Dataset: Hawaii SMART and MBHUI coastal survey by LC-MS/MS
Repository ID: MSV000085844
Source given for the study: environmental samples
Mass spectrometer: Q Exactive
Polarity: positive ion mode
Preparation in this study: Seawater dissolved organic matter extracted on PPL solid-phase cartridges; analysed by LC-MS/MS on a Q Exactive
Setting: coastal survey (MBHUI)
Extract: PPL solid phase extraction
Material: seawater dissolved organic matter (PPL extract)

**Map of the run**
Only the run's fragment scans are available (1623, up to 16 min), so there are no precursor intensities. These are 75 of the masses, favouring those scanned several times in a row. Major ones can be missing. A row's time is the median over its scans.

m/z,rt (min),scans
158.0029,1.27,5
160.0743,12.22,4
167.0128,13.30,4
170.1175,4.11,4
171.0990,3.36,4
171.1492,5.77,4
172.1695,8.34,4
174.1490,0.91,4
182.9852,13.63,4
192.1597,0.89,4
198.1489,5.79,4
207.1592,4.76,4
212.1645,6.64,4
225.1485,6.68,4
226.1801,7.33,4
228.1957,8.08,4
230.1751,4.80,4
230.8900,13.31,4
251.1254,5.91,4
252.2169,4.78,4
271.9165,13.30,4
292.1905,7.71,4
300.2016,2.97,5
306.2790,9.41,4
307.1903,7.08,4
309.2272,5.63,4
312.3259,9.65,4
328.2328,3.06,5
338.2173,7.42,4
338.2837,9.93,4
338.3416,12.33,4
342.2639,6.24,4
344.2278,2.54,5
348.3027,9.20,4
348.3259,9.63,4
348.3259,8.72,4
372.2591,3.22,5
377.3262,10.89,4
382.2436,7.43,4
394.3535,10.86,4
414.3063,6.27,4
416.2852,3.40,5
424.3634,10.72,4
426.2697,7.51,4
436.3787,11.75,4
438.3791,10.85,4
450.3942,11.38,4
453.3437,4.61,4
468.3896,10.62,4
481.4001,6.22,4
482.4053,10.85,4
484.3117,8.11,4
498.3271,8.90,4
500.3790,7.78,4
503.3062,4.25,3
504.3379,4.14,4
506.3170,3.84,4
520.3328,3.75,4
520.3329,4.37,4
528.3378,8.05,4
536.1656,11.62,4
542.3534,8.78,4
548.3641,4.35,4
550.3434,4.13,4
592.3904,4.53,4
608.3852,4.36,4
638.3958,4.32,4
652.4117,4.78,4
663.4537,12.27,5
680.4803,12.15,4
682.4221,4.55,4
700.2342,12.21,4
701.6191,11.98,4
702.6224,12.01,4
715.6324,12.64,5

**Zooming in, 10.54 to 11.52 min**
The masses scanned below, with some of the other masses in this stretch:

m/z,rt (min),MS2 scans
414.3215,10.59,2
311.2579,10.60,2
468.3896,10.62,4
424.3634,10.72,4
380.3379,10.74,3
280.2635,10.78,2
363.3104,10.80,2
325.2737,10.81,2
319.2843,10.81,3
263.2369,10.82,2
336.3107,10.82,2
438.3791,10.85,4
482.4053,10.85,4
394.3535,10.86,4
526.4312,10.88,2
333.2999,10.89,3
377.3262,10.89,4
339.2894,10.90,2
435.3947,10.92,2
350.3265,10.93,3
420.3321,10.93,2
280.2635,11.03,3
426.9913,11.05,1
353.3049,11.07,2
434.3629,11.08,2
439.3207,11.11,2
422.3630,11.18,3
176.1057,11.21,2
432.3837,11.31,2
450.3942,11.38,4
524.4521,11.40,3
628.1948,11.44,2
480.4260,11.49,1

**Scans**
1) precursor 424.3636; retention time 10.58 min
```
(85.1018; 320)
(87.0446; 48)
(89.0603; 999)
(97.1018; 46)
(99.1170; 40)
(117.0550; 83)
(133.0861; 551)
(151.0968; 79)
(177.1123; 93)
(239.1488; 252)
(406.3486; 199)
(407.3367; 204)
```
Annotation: [M+NH4]+ of C22H46O6; probably Laureth-5, CCCCCCCCCCCCOCCOCCOCCOCCOCCO or a near isomer. (p = 0.80). Likely class: Organooxygen compounds.
Peak assignments:
- 407.3367: C22H47O6+ (NH3 lost)
- 239.1488: C10H23O6+ (C12H27N lost)
- 151.0968: C6H15O4+
- 117.0550: C5H9O3+
- 99.1170: C7H15+
- 97.1018: C7H13+
- 87.0446: C4H7O2+
- 85.1018: C6H13+

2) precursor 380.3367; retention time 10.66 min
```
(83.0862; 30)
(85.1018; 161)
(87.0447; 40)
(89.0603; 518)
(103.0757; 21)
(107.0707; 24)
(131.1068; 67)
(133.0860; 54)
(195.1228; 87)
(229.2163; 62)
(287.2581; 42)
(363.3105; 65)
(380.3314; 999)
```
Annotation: Precursor loses NH3 to 363.3105. Fragments with one fitting formula: 133.0860 C6H13O3+, 131.1068 C7H15O2+, 89.0603 C4H9O2+, 87.0447 C4H7O2+, 85.1018 C6H13+, 83.0862 C6H11+.

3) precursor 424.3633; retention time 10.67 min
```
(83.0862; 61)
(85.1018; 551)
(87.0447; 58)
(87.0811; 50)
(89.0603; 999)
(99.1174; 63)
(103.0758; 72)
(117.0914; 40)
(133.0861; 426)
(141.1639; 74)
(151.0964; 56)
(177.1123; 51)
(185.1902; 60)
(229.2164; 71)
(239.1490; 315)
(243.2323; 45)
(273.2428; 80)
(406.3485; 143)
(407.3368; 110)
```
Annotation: [M+NH4]+ of C22H46O6; probably Laureth-5, CCCCCCCCCCCCOCCOCCOCCOCCOCCO or a near isomer. (p = 0.78). Likely class: Organooxygen compounds.
Peak assignments:
- 407.3368: C22H47O6+ (NH3 lost)
- 239.1490: C10H23O6+ (C12H27N lost)
- 229.2164: C14H29O2+
- 185.1902: C12H25O+
- 151.0964: C6H15O4+
- 141.1639: C10H21+
- 117.0914: C6H13O2+
- 103.0758: C5H11O2+
- 99.1174: C7H15+
- 87.0811: C5H11O+
- 87.0447: C4H7O2+
- 85.1018: C6H13+
- 83.0862: C6H11+

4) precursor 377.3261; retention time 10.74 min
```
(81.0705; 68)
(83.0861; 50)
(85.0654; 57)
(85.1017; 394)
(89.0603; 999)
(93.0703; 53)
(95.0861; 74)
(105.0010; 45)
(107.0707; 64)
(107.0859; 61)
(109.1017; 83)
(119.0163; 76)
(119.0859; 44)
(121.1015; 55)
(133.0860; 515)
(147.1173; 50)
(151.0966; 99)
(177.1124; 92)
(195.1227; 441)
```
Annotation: Tentatively 2-[2-[2-(2-tridecoxyethoxy)ethoxy]ethoxy]ethanol, CCCCCCCCCCCCCOCCOCCOCCOCCO or a related isomer (C21H44O5, [M+H]+). (p = 0.60). Likely class: Organooxygen compounds.
Peak assignments:
- 195.1227: C8H19O5+ (C13H26 lost)
- 151.0966: C6H15O4+
- 147.1173: C11H15+
- 121.1015: C9H13+
- 119.0859: C9H11+
- 109.1017: C8H13+
- 107.0859: C8H11+
- 107.0707: C4H11O3+
- 95.0861: C7H11+
- 93.0703: C7H9+
- 85.1017: C6H13+
- 85.0654: C5H9O+
- 83.0861: C6H11+
- 81.0705: C6H9+

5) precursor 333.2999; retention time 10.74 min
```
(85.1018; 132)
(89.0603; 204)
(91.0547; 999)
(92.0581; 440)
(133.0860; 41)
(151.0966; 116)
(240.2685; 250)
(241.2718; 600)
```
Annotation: C19H41O4+; most likely C19H40O4 as [M+H]+. No structure assigned. (p = 0.76).
Peak assignments:
- 151.0966: C6H15O4+ (C13H26 lost)
- 91.0547: C7H7+
- 85.1018: C6H13+
Candidates for C19H40O4 [M+H]+, with the chance of each:
- 2-[2-(2-tridecoxyethoxy)ethoxy]ethanol, CCCCCCCCCCCCCOCCOCCOCCO 0.46
- 2-[2-[2-(11-methyldodecoxy)ethoxy]ethoxy]ethanol, CC(C)CCCCCCCCCCOCCOCCOCCO 0.03
- other 0.51

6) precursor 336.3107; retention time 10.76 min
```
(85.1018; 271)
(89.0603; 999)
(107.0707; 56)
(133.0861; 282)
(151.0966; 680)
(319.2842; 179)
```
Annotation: [M+NH4]+ of C18H38O4; probably Triethylene Glycol Monododecyl Ether, CCCCCCCCCCCCOCCOCCOCCO or a near isomer. (p = 0.72). Likely class: Organooxygen compounds.
Peak assignments:
- 319.2842: C18H39O4+ (NH3 lost)
- 151.0966: C6H15O4+ (C12H27N lost)
- 107.0707: C4H11O3+
- 85.1018: C6H13+

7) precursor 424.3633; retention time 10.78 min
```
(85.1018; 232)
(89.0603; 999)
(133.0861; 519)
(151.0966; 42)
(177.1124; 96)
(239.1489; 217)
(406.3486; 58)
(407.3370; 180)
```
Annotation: [M+NH4]+ of C22H46O6; probably Laureth-5, CCCCCCCCCCCCOCCOCCOCCOCCOCCO or a near isomer. (p = 0.82). Likely class: Organooxygen compounds.
Peak assignments:
- 407.3370: C22H47O6+ (NH3 lost)
- 239.1489: C10H23O6+ (C12H27N lost)
- 151.0966: C6H15O4+
- 85.1018: C6H13+

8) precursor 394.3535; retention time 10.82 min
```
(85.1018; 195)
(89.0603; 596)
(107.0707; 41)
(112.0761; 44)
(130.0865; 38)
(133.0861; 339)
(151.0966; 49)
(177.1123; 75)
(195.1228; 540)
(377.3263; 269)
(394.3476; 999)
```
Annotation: Appears at about the same time as scan 4, and the two masses fit one molecule, C21H44O5, as [M+H]+ there and [M+NH4]+ here. Without that clue: Fragments with one fitting formula: 133.0861 C6H13O3+, 130.0865 C6H12NO2+, 112.0761 C6H10NO+, 107.0707 C4H11O3+, 89.0603 C4H9O2+, 85.1018 C6H13+.

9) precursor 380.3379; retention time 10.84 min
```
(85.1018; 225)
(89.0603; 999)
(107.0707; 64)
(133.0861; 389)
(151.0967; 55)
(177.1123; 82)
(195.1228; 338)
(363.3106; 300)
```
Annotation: Fragments with one fitting formula: 133.0861 C6H13O3+, 107.0707 C4H11O3+, 89.0603 C4H9O2+, 85.1018 C6H13+.

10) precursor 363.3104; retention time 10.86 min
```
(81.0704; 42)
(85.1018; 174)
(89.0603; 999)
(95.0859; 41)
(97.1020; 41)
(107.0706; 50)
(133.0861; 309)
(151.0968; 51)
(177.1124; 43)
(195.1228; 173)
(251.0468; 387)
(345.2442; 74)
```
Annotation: Tentatively 3,6,9,12-Tetraoxatetracosan-1-ol, CCCCCCCCCCCCOCCOCCOCCOCCO or a related isomer (C20H42O5, [M+H]+). (p = 0.66).
Peak assignments:
- 195.1228: C8H19O5+ (C12H24 lost)
- 151.0968: C6H15O4+
- 107.0706: C4H11O3+
- 97.1020: C7H13+
- 95.0859: C7H11+
- 85.1018: C6H13+
- 81.0704: C6H9+

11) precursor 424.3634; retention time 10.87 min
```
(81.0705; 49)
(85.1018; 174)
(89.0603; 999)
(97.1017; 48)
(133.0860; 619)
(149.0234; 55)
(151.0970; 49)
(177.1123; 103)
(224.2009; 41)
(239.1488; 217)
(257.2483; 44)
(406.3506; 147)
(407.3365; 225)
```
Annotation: [M+NH4]+ of C22H46O6; probably Laureth-5, CCCCCCCCCCCCOCCOCCOCCOCCOCCO or a near isomer. (p = 0.80). Likely class: Organooxygen compounds.
Peak assignments:
- 407.3365: C22H47O6+ (NH3 lost)
- 239.1488: C10H23O6+ (C12H27N lost)
- 224.2009: C14H26NO+
- 151.0970: C6H15O4+
- 97.1017: C7H13+
- 85.1018: C6H13+
- 81.0705: C6H9+

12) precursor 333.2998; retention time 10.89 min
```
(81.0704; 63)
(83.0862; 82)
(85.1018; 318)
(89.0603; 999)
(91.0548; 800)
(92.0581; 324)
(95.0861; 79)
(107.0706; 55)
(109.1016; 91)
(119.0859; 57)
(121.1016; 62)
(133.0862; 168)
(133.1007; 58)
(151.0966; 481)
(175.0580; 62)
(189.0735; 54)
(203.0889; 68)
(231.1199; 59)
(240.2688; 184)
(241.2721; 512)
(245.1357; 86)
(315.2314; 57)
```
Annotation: Tentatively 2-[2-(2-tridecoxyethoxy)ethoxy]ethanol, CCCCCCCCCCCCCOCCOCCOCCO or a related isomer (C19H40O4, [M+H]+). (p = 0.51). Likely class: Organooxygen compounds.
Peak assignments:
- 151.0966: C6H15O4+ (C13H26 lost)
- 133.1007: C10H13+
- 121.1016: C9H13+
- 119.0859: C9H11+
- 109.1016: C8H13+
- 107.0706: C4H11O3+
- 95.0861: C7H11+
- 91.0548: C7H7+
- 85.1018: C6H13+
- 83.0862: C6H11+
- 81.0704: C6H9+
Candidates for C19H40O4 [M+H]+, with the chance of each:
- 2-[2-(2-tridecoxyethoxy)ethoxy]ethanol, CCCCCCCCCCCCCOCCOCCOCCO 0.39
- other 0.61

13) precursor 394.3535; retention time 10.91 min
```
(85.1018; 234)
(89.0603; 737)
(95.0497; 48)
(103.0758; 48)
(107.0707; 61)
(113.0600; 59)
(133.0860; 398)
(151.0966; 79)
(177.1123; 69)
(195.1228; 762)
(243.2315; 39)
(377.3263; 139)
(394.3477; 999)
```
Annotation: Elutes with scan 4, and together they fit one molecule, C21H44O5, as [M+H]+ there and [M+NH4]+ here. Without that clue: Fragments with one fitting formula: 133.0860 C6H13O3+, 113.0600 C6H9O2+, 107.0707 C4H11O3+, 103.0758 C5H11O2+, 95.0497 C6H7O+, 89.0603 C4H9O2+, 85.1018 C6H13+.

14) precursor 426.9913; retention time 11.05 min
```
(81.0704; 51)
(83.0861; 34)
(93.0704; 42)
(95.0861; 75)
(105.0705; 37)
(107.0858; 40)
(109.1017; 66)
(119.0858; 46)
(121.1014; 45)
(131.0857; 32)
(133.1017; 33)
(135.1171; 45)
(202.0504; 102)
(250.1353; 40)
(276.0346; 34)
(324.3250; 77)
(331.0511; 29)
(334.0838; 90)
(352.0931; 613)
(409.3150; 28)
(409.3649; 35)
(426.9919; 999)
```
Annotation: Fragments with one fitting formula: 135.1171 C10H15+, 133.1017 C10H13+, 131.0857 C10H11+, 121.1014 C9H13+, 119.0858 C9H11+, 109.1017 C8H13+, 107.0858 C8H11+, 105.0705 C8H9+, 95.0861 C7H11+, 93.0704 C7H9+, 83.0861 C6H11+, 81.0704 C6H9+.

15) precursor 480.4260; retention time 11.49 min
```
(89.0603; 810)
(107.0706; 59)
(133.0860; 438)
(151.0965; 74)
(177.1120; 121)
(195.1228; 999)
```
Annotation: Ion formula probably C26H58NO6+. (p = 0.50).
Peak assignments:
- 195.1228: C8H19O5+
- 151.0965: C6H15O4+
- 107.0706: C4H11O3+
Candidates for C26H54O6 [M+NH4]+, with the chance of each:
- 2-[2-[2-[2-(2-hexadecoxyethoxy)ethoxy]ethoxy]ethoxy]ethanol, CCCCCCCCCCCCCCCCOCCOCCOCCOCCOCCO 0.10
- other 0.90

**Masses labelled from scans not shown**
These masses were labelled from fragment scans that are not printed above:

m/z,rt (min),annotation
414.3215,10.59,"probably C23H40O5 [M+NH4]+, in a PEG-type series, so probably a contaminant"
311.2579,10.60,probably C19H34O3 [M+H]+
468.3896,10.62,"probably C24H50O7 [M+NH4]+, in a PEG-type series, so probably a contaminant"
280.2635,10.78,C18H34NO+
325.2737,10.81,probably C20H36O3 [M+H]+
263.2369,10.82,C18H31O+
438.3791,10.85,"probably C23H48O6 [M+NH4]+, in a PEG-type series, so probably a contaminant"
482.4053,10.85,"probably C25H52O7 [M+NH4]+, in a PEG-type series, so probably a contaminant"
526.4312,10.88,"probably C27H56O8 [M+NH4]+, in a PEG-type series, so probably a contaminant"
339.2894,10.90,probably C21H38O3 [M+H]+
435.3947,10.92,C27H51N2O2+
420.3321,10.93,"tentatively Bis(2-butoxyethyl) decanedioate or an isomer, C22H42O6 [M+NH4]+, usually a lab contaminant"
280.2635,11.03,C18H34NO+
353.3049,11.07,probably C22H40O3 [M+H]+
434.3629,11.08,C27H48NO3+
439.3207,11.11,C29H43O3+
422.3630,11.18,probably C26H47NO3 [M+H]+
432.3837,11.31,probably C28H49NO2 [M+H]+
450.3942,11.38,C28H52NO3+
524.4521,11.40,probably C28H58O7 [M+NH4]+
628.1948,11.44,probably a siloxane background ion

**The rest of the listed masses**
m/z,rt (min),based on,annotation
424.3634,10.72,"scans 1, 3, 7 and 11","likely Laureth-5 or an isomer, C22H46O6 [M+NH4]+, usually a lab contaminant"
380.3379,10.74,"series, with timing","probably [M+NH4]+ of the molecule that gives 363.3104 (tentatively 3,6,9,12-Tetraoxatetracosan-1-ol or an isomer), usually a lab contaminant"
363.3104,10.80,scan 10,"tentatively 3,6,9,12-Tetraoxatetracosan-1-ol or an isomer, C20H42O5 [M+H]+, usually a lab contaminant"
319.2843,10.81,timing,"probably [M+H]+ of the molecule that gives 336.3107 (likely Triethylene Glycol Monododecyl Ether or an isomer), usually a lab contaminant"
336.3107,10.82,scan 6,"likely Triethylene Glycol Monododecyl Ether or an isomer, C18H38O4 [M+NH4]+, usually a lab contaminant"
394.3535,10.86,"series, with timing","probably [M+NH4]+ of the molecule that gives 377.3262 (C21H44O5), usually a lab contaminant"
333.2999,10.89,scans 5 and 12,"tentatively 2-[2-(2-tridecoxyethoxy)ethoxy]ethanol or an isomer, C19H40O4 [M+H]+, usually a lab contaminant"
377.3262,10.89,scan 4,"tentatively 2-[2-[2-(2-tridecoxyethoxy)ethoxy]ethoxy]ethanol or an isomer, C21H44O5 [M+H]+, usually a lab contaminant"
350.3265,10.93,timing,"probably [M+NH4]+ of the molecule that gives 333.2999 (tentatively 2-[2-(2-tridecoxyethoxy)ethoxy]ethanol or an isomer), usually a lab contaminant"
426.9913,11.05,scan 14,not assigned
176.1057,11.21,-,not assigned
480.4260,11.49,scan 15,tentatively C26H58NO6+

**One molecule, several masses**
- At 10.80 min, 2 masses probably come from one molecule, tentatively 3,6,9,12-Tetraoxatetracosan-1-ol or an isomer (C20H42O5), usually a lab contaminant: 363.3104 [M+H]+ and 380.3379 [M+NH4]+.
- At 10.82 min, 2 masses probably come from one molecule, likely Triethylene Glycol Monododecyl Ether or an isomer (C18H38O4), usually a lab contaminant: 336.3107 [M+NH4]+ and 319.2843 [M+H]+.
- At 10.89 min, 2 masses probably come from one molecule, tentatively 2-[2-(2-tridecoxyethoxy)ethoxy]ethanol or an isomer (C19H40O4), usually a lab contaminant: 333.2999 [M+H]+ and 350.3265 [M+NH4]+.
- At 10.89 min, 2 masses probably come from one molecule, tentatively 2-[2-[2-(2-tridecoxyethoxy)ethoxy]ethoxy]ethanol or an isomer (C21H44O5), usually a lab contaminant: 377.3262 [M+H]+ and 394.3535 [M+NH4]+.